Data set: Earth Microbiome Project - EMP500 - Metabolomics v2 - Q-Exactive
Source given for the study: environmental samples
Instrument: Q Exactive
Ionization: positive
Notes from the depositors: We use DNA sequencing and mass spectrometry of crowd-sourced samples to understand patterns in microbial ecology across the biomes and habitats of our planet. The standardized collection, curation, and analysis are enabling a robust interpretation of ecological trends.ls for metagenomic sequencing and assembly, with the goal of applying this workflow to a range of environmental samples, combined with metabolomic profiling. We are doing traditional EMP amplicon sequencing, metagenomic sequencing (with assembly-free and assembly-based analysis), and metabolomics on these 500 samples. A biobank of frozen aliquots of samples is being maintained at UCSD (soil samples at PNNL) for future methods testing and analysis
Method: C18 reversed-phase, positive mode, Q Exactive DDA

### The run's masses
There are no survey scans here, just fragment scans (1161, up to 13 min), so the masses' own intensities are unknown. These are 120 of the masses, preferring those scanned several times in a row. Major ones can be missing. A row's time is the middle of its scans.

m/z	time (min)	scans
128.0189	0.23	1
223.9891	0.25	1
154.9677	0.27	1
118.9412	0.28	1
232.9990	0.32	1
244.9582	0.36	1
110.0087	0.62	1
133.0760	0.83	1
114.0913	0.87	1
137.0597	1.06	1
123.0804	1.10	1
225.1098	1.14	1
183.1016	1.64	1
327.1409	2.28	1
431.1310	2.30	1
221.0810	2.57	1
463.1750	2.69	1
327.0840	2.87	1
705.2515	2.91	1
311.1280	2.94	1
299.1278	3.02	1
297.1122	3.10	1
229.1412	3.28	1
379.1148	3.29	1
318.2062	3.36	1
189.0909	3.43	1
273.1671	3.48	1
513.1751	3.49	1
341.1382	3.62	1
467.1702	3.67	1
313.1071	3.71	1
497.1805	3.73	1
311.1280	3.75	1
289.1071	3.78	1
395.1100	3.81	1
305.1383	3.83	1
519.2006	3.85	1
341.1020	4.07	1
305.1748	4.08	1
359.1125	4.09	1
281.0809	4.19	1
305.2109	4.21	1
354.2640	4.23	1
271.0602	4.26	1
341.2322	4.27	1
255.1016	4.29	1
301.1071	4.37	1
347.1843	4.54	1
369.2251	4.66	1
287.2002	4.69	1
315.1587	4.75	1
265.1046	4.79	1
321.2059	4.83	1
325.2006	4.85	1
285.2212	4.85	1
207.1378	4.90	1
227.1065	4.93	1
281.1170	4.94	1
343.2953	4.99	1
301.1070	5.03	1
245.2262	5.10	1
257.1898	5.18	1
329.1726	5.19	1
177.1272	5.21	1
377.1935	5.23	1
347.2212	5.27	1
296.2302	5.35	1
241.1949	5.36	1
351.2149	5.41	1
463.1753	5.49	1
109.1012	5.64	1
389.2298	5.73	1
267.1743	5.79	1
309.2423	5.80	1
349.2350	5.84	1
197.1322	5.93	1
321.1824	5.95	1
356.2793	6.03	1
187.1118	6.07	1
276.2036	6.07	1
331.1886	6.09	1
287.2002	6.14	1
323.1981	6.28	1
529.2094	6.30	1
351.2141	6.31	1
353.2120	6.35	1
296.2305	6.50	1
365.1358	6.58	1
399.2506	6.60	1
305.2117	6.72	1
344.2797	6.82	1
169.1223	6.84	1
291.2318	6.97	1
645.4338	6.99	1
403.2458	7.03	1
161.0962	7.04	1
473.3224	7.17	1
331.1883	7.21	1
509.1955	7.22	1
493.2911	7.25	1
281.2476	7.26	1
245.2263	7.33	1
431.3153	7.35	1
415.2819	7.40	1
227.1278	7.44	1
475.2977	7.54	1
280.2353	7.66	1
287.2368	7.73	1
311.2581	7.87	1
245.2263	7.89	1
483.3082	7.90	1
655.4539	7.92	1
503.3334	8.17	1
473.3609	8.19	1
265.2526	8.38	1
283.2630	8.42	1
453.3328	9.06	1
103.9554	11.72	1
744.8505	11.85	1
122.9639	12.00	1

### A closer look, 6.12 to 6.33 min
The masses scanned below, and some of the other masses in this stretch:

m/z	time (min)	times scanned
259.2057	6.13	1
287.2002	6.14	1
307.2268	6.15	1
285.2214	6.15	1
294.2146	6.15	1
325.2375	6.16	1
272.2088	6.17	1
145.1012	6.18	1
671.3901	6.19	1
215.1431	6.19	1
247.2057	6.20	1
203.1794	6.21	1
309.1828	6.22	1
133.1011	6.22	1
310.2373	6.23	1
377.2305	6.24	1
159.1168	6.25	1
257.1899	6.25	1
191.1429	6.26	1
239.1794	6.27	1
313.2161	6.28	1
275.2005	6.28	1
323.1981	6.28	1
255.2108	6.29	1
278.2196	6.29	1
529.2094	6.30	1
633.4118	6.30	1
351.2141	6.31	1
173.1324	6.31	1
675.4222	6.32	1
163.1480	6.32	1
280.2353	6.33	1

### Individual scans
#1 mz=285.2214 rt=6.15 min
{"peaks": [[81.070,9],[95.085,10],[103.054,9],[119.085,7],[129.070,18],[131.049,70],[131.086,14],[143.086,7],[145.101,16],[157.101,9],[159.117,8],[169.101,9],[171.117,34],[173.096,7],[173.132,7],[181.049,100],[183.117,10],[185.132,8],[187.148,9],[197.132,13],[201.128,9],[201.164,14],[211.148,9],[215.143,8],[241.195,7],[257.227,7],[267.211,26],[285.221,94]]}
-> The ion is C20H29O+.
Annotated peaks: 81.070 = C6H9+ | 95.085 = C7H11+ loss of C13H18O | 103.054 = C8H7+ loss of C12H22O | 119.085 = C9H11+ loss of C11H18O | 129.070 = C10H9+ loss of C10H20O | 131.049 = C9H7O+ loss of C11H22 | 131.086 = C10H11+ loss of C10H18O | 143.086 = C11H11+ loss of C9H18O | 145.101 = C11H13+ loss of C9H16O | 157.101 = C12H13+ loss of C8H16O | 159.117 = C12H15+ loss of C8H14O | 169.101 = C13H13+ loss of C7H16O | 171.117 = C13H15+ loss of C7H14O | 173.096 = C12H13O+ loss of C8H16 | 173.132 = C13H17+ loss of C7H12O | 183.117 = C14H15+ loss of C6H14O | 185.132 = C14H17+ loss of C6H12O | 187.148 = C14H19+ loss of C6H10O | 197.132 = C15H17+ loss of C5H12O | 201.128 = C14H17O+ loss of C6H12 | 201.164 = C15H21+ loss of C5H8O | 211.148 = C16H19+ loss of C4H10O | 215.143 = C15H19O+ loss of C5H10 | 241.195 = C18H25+ loss of C2H4O | 257.227 = C19H29+ loss of CO | 267.211 = C20H27+ loss of H2O | 285.221 = precursor

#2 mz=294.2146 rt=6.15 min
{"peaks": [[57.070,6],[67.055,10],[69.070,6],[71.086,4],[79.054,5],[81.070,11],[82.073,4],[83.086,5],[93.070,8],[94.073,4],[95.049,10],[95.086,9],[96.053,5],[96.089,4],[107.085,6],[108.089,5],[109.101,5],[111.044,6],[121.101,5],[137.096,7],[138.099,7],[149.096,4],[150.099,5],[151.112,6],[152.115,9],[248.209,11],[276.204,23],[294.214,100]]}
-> The ion is C18H29O3+. What was isolated is the M+1 isotope of that ion.

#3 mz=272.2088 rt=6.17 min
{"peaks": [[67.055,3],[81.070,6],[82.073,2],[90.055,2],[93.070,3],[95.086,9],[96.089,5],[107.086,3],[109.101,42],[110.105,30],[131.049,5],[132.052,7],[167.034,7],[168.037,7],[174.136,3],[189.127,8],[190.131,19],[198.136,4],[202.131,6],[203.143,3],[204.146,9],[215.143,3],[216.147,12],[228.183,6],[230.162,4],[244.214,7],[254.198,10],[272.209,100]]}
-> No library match. No confident formula. Mass differences fit H2O to 254.198, CO to 244.214, C4H8 to 216.147, C5H8 to 204.146. Fragments with one fitting formula: 109.101 C8H13+, 107.086 C8H11+, 95.086 C7H11+, 93.070 C7H9+, 81.070 C6H9+, 67.055 C5H7+.

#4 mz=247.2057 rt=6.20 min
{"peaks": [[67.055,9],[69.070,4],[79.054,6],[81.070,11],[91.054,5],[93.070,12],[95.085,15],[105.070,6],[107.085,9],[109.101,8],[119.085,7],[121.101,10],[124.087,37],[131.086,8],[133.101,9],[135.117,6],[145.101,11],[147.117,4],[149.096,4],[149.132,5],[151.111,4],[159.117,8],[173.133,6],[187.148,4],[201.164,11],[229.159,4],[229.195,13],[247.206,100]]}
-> The ion is C17H27O+.
Annotated peaks: 67.055 = C5H7+ loss of C12H20O | 69.070 = C5H9+ loss of C12H18O | 79.054 = C6H7+ loss of C11H20O | 81.070 = C6H9+ loss of C11H18O | 91.054 = C7H7+ loss of C10H20O | 93.070 = C7H9+ loss of C10H18O | 95.085 = C7H11+ loss of C10H16O | 105.070 = C8H9+ loss of C9H18O | 107.085 = C8H11+ loss of C9H16O | 109.101 = C8H13+ loss of C9H14O | 119.085 = C9H11+ loss of C8H16O | 131.086 = C10H11+ loss of C7H16O | 133.101 = C10H13+ loss of C7H14O | 135.117 = C10H15+ loss of C7H12O | 145.101 = C11H13+ loss of C6H14O | 147.117 = C11H15+ loss of C6H12O | 149.096 = C10H13O+ loss of C7H14 | 149.132 = C11H17+ loss of C6H10O | 151.111 = C10H15O+ loss of C7H12 | 159.117 = C12H15+ loss of C5H12O | 173.133 = C13H17+ loss of C4H10O | 187.148 = C14H19+ loss of C3H8O | 201.164 = C15H21+ loss of C2H6O | 229.195 = C17H25+ loss of H2O | 247.206 = precursor

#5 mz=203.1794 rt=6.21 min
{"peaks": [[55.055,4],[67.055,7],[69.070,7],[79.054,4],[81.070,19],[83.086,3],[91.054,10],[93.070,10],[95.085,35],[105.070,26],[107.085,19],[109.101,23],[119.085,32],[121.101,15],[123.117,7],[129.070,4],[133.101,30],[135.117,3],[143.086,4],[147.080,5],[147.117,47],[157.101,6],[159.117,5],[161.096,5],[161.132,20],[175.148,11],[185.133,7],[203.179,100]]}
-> The ion is C15H23+.
Annotated peaks: 55.055 = C4H7+ loss of C11H16 | 67.055 = C5H7+ loss of C10H16 | 69.070 = C5H9+ loss of C10H14 | 79.054 = C6H7+ loss of C9H16 | 81.070 = C6H9+ loss of C9H14 | 83.086 = C6H11+ loss of C9H12 | 91.054 = C7H7+ loss of C8H16 | 93.070 = C7H9+ loss of C8H14 | 95.085 = C7H11+ loss of C8H12 | 105.070 = C8H9+ loss of C7H14 | 107.085 = C8H11+ loss of C7H12 | 109.101 = C8H13+ loss of C7H10 | 119.085 = C9H11+ loss of C6H12 | 123.117 = C9H15+ loss of C6H8 | 133.101 = C10H13+ loss of C5H10 | 135.117 = C10H15+ loss of C5H8 | 147.117 = C11H15+ loss of C4H8 | 159.117 = C12H15+ loss of C3H8 | 161.132 = C12H17+ loss of C3H6 | 175.148 = C13H19+ loss of C2H4 | 203.179 = precursor

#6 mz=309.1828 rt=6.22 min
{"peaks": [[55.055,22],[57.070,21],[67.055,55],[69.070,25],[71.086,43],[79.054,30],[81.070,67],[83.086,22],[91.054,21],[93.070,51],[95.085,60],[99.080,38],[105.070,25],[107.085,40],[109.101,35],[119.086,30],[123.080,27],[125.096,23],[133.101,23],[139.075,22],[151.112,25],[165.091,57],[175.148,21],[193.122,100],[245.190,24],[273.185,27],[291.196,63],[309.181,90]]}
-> Ion formula probably C19H26NaO2+. Another ion of the same compound would help confirm this.
Annotated peaks: 55.055 = C4H7+ | 57.070 = C4H9+ | 67.055 = C5H7+ | 69.070 = C5H9+ | 71.086 = C5H11+ | 79.054 = C6H7+ | 81.070 = C6H9+ | 83.086 = C6H11+ | 91.054 = C7H7+ | 93.070 = C7H9+ | 95.085 = C7H11+ | 99.080 = C6H11O+ | 105.070 = C8H9+ | 107.085 = C8H11+ | 109.101 = C8H13+ | 119.086 = C9H11+ loss of C10H15NaO2 | 123.080 = C8H11O+ loss of C11H15NaO | 125.096 = C8H13O+ loss of C11H13NaO | 133.101 = C10H13+ loss of C9H13NaO2 | 139.075 = C8H11O2+ loss of C11H15Na | 151.112 = C10H15O+ loss of C9H11NaO | 165.091 = C10H13O2+ loss of C9H13Na | 175.148 = C13H19+ loss of C6H7NaO2 | 193.122 = C12H17O2+ loss of C7H9Na | 245.190 = C17H25O+ loss of C2HNaO | 273.185 = C18H25O2+ loss of CHNa | 309.181 = precursor

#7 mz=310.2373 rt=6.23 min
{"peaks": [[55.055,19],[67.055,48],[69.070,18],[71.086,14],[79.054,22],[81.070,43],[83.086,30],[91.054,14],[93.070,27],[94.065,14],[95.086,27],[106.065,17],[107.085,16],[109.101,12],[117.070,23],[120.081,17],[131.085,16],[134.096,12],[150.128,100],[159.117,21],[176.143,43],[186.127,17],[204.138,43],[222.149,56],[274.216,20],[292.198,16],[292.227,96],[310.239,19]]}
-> C18H32NO3+; most likely C18H31NO3 as [M+H]+. No structure assigned.
Annotated peaks: 55.055 = C4H7+ | 67.055 = C5H7+ | 69.070 = C5H9+ | 71.086 = C5H11+ | 79.054 = C6H7+ | 81.070 = C6H9+ | 83.086 = C6H11+ | 91.054 = C7H7+ | 93.070 = C7H9+ | 94.065 = C6H8N+ | 95.086 = C7H11+ | 106.065 = C7H8N+ | 107.085 = C8H11+ | 109.101 = C8H13+ | 117.070 = C9H9+ | 120.081 = C8H10N+ loss of C10H22O3 | 131.085 = C10H11+ | 134.096 = C9H12N+ loss of C9H20O3 | 150.128 = C10H16N+ loss of C8H16O3 | 159.117 = C12H15+ | 176.143 = C12H18N+ loss of C6H14O3 | 222.149 = C13H20NO2+ loss of C5H12O | 274.216 = C18H28NO+ loss of 2 H2O | 292.227 = C18H30NO2+ loss of H2O | 310.239 = precursor
Structure candidates for C18H31NO3 [M+H]+, most likely first: 8-(3-hydroxyimino-2-pentylcyclopenten-1-yl)octanoic acid, CCCCCC1=C(CCCCCCCC(=O)O)CCC1=NO 31% | something else 69%

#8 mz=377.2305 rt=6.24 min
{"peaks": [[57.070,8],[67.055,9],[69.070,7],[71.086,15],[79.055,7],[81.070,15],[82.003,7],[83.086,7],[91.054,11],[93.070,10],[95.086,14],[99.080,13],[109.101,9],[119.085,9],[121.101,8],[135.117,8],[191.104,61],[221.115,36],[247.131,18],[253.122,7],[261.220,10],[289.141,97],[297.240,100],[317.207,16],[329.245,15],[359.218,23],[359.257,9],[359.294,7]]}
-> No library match. No confident formula. Fragments with one fitting formula: 135.117 C10H15+, 119.085 C9H11+, 109.101 C8H13+, 99.080 C6H11O+, 95.086 C7H11+, 93.070 C7H9+, 91.054 C7H7+, 83.086 C6H11+, 81.070 C6H9+, 79.055 C6H7+, 71.086 C5H11+, 69.070 C5H9+, 67.055 C5H7+, 57.070 C4H9+.

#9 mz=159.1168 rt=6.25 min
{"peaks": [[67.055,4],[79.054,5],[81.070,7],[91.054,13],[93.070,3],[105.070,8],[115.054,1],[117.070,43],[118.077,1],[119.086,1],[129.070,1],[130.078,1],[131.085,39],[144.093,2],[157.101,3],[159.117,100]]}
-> The ion is C12H15+.
Annotated peaks: 67.055 = C5H7+ loss of C7H8 | 79.054 = C6H7+ loss of C6H8 | 81.070 = C6H9+ loss of C6H6 | 91.054 = C7H7+ loss of C5H8 | 93.070 = C7H9+ loss of C5H6 | 105.070 = C8H9+ loss of C4H6 | 117.070 = C9H9+ loss of C3H6 | 131.085 = C10H11+ loss of C2H4 | 159.117 = precursor

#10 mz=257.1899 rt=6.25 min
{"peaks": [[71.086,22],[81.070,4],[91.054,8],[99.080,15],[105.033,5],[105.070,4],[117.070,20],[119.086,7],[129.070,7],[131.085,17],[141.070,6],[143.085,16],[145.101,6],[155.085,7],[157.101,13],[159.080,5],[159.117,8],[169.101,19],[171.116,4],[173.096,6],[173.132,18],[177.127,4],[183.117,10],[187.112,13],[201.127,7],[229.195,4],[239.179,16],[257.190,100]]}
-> The ion is C18H25O+.
Annotated peaks: 71.086 = C5H11+ loss of C13H14O | 81.070 = C6H9+ loss of C12H16O | 91.054 = C7H7+ loss of C11H18O | 99.080 = C6H11O+ loss of C12H14 | 105.033 = C7H5O+ loss of C11H20 | 105.070 = C8H9+ loss of C10H16O | 117.070 = C9H9+ loss of C9H16O | 119.086 = C9H11+ loss of C9H14O | 129.070 = C10H9+ loss of C8H16O | 131.085 = C10H11+ loss of C8H14O | 141.070 = C11H9+ loss of C7H16O | 143.085 = C11H11+ loss of C7H14O | 145.101 = C11H13+ loss of C7H12O | 155.085 = C12H11+ loss of C6H14O | 157.101 = C12H13+ loss of C6H12O | 159.080 = C11H11O+ loss of C7H14 | 159.117 = C12H15+ loss of C6H10O | 169.101 = C13H13+ loss of C5H12O | 171.116 = C13H15+ loss of C5H10O | 173.096 = C12H13O+ loss of C6H12 | 173.132 = C13H17+ loss of C5H8O | 177.127 = C12H17O+ loss of C6H8 | 183.117 = C14H15+ loss of C4H10O | 187.112 = C13H15O+ loss of C5H10 | 201.127 = C14H17O+ loss of C4H8 | 229.195 = C17H25+ loss of CO | 239.179 = C18H23+ loss of H2O | 257.190 = precursor

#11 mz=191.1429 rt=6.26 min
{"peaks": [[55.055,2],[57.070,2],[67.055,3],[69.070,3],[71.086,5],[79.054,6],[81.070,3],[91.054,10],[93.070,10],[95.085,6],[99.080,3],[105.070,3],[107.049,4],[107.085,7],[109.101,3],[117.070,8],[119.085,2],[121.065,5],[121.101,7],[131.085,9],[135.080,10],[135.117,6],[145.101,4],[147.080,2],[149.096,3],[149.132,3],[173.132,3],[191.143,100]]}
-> Level 3: related to the [M+H-2H2O]+ ion of Dihydrojasmonic Acid, CCCCCC1C(=O)CCC1CC(=O)O, with +CH2 (+14.0157 Da). (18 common, 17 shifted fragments) That gives C13H19O+. Suggests one more CH2 (methylated form or homolog). The scaffold is a hypothesis.
Annotated peaks: 55.055 = C4H7+ loss of C9H12O | 67.055 = C5H7+ loss of C8H12O | 69.070 = C5H9+ loss of C8H10O | 79.054 = C6H7+ loss of C7H12O | 81.070 = C6H9+ loss of C7H10O | 91.054 = C7H7+ loss of C6H12O | 93.070 = C7H9+ loss of C6H10O | 95.085 = C7H11+ loss of C6H8O | 105.070 = C8H9+ loss of C5H10O | 107.049 = C7H7O+ loss of C6H12 | 107.085 = C8H11+ loss of C5H8O | 109.101 = C8H13+ loss of C5H6O | 117.070 = C9H9+ loss of C4H10O | 119.085 = C9H11+ loss of C4H8O | 121.065 = C8H9O+ loss of C5H10 | 131.085 = C10H11+ loss of C3H8O | 135.080 = C9H11O+ loss of C4H8 | 135.117 = C10H15+ loss of C3H4O | 145.101 = C11H13+ loss of C2H6O | 147.080 = C10H11O+ loss of C3H8 | 149.096 = C10H13O+ loss of C3H6 | 149.132 = C11H17+ loss of C2H2O | 173.132 = C13H17+ loss of H2O | 191.143 = precursor

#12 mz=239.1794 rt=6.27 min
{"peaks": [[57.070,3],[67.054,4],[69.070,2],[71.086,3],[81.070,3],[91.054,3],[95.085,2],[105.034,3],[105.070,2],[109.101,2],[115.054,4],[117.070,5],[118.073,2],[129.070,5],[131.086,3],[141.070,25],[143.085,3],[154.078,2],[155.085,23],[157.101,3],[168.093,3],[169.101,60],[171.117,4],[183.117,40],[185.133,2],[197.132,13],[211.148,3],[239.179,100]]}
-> The ion is C18H23+.
Annotated peaks: 57.070 = C4H9+ loss of C14H14 | 67.054 = C5H7+ loss of C13H16 | 71.086 = C5H11+ loss of C13H12 | 81.070 = C6H9+ loss of C12H14 | 91.054 = C7H7+ loss of C11H16 | 115.054 = C9H7+ loss of C9H16 | 117.070 = C9H9+ loss of C9H14 | 129.070 = C10H9+ loss of C8H14 | 131.086 = C10H11+ loss of C8H12 | 141.070 = C11H9+ loss of C7H14 | 143.085 = C11H11+ loss of C7H12 | 155.085 = C12H11+ loss of C6H12 | 157.101 = C12H13+ loss of C6H10 | 169.101 = C13H13+ loss of C5H10 | 171.117 = C13H15+ loss of C5H8 | 183.117 = C14H15+ loss of C4H8 | 197.132 = C15H17+ loss of C3H6 | 211.148 = C16H19+ loss of C2H4 | 239.179 = precursor

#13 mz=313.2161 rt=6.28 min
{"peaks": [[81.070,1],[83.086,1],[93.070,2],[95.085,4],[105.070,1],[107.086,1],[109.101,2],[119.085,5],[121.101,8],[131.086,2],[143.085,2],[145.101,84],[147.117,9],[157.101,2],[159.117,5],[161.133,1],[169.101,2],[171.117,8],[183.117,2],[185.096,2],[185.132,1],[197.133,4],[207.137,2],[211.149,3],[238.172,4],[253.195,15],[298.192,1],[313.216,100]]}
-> The ion is C21H29O2+.
Annotated peaks: 95.085 = C7H11+ | 119.085 = C9H11+ loss of C12H18O2 | 145.101 = C11H13+ loss of C10H16O2 | 147.117 = C11H15+ loss of C10H14O2 | 159.117 = C12H15+ loss of C9H14O2 | 171.117 = C13H15+ loss of C8H14O2 | 197.133 = C15H17+ loss of C6H12O2 | 253.195 = C19H25+ loss of C2H4O2 | 313.216 = precursor

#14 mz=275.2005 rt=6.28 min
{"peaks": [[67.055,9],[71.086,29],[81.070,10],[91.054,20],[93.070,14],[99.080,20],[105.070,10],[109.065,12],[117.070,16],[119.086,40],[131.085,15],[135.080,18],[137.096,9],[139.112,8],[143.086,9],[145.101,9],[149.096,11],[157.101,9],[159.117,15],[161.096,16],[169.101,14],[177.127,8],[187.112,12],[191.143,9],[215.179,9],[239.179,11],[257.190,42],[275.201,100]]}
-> A weak lead: FA 18:4;O, C18H28O3, [M+H-H2O]+.
Annotated peaks: 67.055 = C5H7+ | 71.086 = C5H11+ | 81.070 = C6H9+ loss of C12H18O2 | 91.054 = C7H7+ loss of C11H20O2 | 93.070 = C7H9+ loss of C11H18O2 | 99.080 = C6H11O+ loss of C12H16O | 105.070 = C8H9+ loss of C10H18O2 | 109.065 = C7H9O+ loss of C11H18O | 117.070 = C9H9+ loss of C9H18O2 | 119.086 = C9H11+ loss of C9H16O2 | 131.085 = C10H11+ loss of C8H16O2 | 135.080 = C9H11O+ loss of C9H16O | 137.096 = C9H13O+ loss of C9H14O | 139.112 = C9H15O+ loss of C9H12O | 143.086 = C11H11+ loss of C7H16O2 | 145.101 = C11H13+ loss of C7H14O2 | 149.096 = C10H13O+ loss of C8H14O | 157.101 = C12H13+ loss of C6H14O2 | 159.117 = C12H15+ loss of C6H12O2 | 161.096 = C11H13O+ loss of C7H14O | 177.127 = C12H17O+ loss of C6H10O | 187.112 = C13H15O+ loss of C5H12O | 191.143 = C13H19O+ loss of C5H8O | 215.179 = C16H23+ loss of C2H4O2 | 239.179 = C18H23+ loss of 2 H2O | 257.190 = C18H25O+ loss of H2O | 275.201 = precursor

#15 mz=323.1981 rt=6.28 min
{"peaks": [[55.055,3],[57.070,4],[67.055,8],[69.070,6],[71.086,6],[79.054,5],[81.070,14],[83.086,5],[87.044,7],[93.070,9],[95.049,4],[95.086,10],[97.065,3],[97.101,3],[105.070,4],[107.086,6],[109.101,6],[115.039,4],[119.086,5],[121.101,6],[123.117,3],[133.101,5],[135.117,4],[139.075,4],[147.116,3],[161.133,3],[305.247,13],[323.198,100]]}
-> Ion formula probably C20H28NaO2+.
Annotated peaks: 55.055 = C4H7+ | 57.070 = C4H9+ | 67.055 = C5H7+ | 69.070 = C5H9+ | 71.086 = C5H11+ | 79.054 = C6H7+ | 81.070 = C6H9+ | 83.086 = C6H11+ | 87.044 = C4H7O2+ | 93.070 = C7H9+ | 95.049 = C6H7O+ | 95.086 = C7H11+ | 97.065 = C6H9O+ | 97.101 = C7H13+ | 105.070 = C8H9+ | 107.086 = C8H11+ | 109.101 = C8H13+ | 119.086 = C9H11+ | 123.117 = C9H15+ | 133.101 = C10H13+ loss of C10H15NaO2 | 135.117 = C10H15+ loss of C10H13NaO2 | 139.075 = C8H11O2+ loss of C12H17Na | 147.116 = C11H15+ loss of C9H13NaO2 | 161.133 = C12H17+ loss of C8H11NaO2 | 323.198 = precursor

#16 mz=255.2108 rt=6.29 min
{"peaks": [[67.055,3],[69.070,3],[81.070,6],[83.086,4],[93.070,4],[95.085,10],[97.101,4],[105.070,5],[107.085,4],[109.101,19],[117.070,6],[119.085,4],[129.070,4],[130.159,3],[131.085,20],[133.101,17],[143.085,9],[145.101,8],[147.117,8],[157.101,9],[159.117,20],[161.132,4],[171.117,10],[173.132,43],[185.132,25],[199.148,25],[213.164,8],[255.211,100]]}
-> The ion is C19H27+.
Annotated peaks: 67.055 = C5H7+ loss of C14H20 | 69.070 = C5H9+ loss of C14H18 | 81.070 = C6H9+ loss of C13H18 | 83.086 = C6H11+ loss of C13H16 | 93.070 = C7H9+ loss of C12H18 | 95.085 = C7H11+ loss of C12H16 | 97.101 = C7H13+ loss of C12H14 | 105.070 = C8H9+ loss of C11H18 | 107.085 = C8H11+ loss of C11H16 | 109.101 = C8H13+ loss of C11H14 | 117.070 = C9H9+ loss of C10H18 | 119.085 = C9H11+ loss of C10H16 | 129.070 = C10H9+ loss of C9H18 | 131.085 = C10H11+ loss of C9H16 | 133.101 = C10H13+ loss of C9H14 | 143.085 = C11H11+ loss of C8H16 | 145.101 = C11H13+ loss of C8H14 | 147.117 = C11H15+ loss of C8H12 | 157.101 = C12H13+ loss of C7H14 | 159.117 = C12H15+ loss of C7H12 | 161.132 = C12H17+ loss of C7H10 | 171.117 = C13H15+ loss of C6H12 | 173.132 = C13H17+ loss of C6H10 | 185.132 = C14H17+ loss of C5H10 | 199.148 = C15H19+ loss of C4H8 | 213.164 = C16H21+ loss of C3H6 | 255.211 = precursor

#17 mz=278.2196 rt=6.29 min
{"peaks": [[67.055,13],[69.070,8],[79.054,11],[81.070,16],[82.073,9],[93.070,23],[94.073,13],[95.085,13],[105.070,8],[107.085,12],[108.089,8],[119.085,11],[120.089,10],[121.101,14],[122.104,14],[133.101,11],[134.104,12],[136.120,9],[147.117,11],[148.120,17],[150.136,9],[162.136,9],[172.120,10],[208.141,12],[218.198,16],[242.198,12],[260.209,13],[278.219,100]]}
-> The ion is C18H29O2+. What was isolated is the M+1 isotope of that ion.

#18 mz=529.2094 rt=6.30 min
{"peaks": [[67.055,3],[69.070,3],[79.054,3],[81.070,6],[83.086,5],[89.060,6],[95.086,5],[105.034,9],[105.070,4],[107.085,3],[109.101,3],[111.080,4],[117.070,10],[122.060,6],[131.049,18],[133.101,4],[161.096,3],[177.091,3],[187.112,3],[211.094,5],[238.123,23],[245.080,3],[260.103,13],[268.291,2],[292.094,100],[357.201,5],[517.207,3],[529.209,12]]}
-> [M+Na]+ of C32H30N2O4. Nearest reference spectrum Asperphenamate, c1(CC(COC(=O)C(Cc2ccccc2)NC(=O)c2ccccc2)NC(=O)c2ccccc2)ccccc1; the fit is partial, so an isomer is as likely.
Annotated peaks: 105.034 = C7H5O+ | 117.070 = C9H9+ | 122.060 = C7H8NO+ | 238.123 = C16H16NO+ | 260.103 = C15H16O4+• | 292.094 = C16H15NNaO3+ | 529.209 = precursor

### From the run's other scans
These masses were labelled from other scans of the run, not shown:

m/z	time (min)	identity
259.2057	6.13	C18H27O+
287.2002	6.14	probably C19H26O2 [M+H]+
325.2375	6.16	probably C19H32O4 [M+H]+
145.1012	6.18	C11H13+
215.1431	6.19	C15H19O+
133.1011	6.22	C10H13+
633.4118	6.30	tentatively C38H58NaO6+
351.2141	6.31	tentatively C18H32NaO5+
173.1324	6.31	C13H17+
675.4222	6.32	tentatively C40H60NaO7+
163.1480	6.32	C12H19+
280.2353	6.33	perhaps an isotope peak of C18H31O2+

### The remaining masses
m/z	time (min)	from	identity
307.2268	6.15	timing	probably [M+H-H2O]+ of the molecule that gives 325.2375 (C19H32O4)
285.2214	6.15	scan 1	C20H29O+
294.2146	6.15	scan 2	perhaps an isotope peak of C18H29O3+
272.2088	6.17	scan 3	unlabelled
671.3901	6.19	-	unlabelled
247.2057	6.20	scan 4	C17H27O+
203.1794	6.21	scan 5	C15H23+
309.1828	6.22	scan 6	tentatively C19H26NaO2+
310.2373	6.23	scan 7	probably C18H31NO3 [M+H]+
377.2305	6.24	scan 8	unlabelled
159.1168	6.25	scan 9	C12H15+
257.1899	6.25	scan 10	C18H25O+
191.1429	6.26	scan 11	C13H19O+
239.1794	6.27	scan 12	C18H23+
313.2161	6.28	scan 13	C21H29O2+
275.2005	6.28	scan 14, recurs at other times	tentatively FA 18:4;O, C18H28O3 [M+H-H2O]+ (perhaps background, or a peak's tail)
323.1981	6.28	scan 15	tentatively C20H28NaO2+
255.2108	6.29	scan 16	C19H27+
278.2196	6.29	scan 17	perhaps an isotope peak of C18H29O2+
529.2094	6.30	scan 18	tentatively Asperphenamate or an isomer, C32H30N2O4 [M+Na]+

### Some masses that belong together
- At 6.16 min, 2 masses probably come from one molecule, C19H32O4: 325.2375 [M+H]+ and 307.2268 [M+H-H2O]+.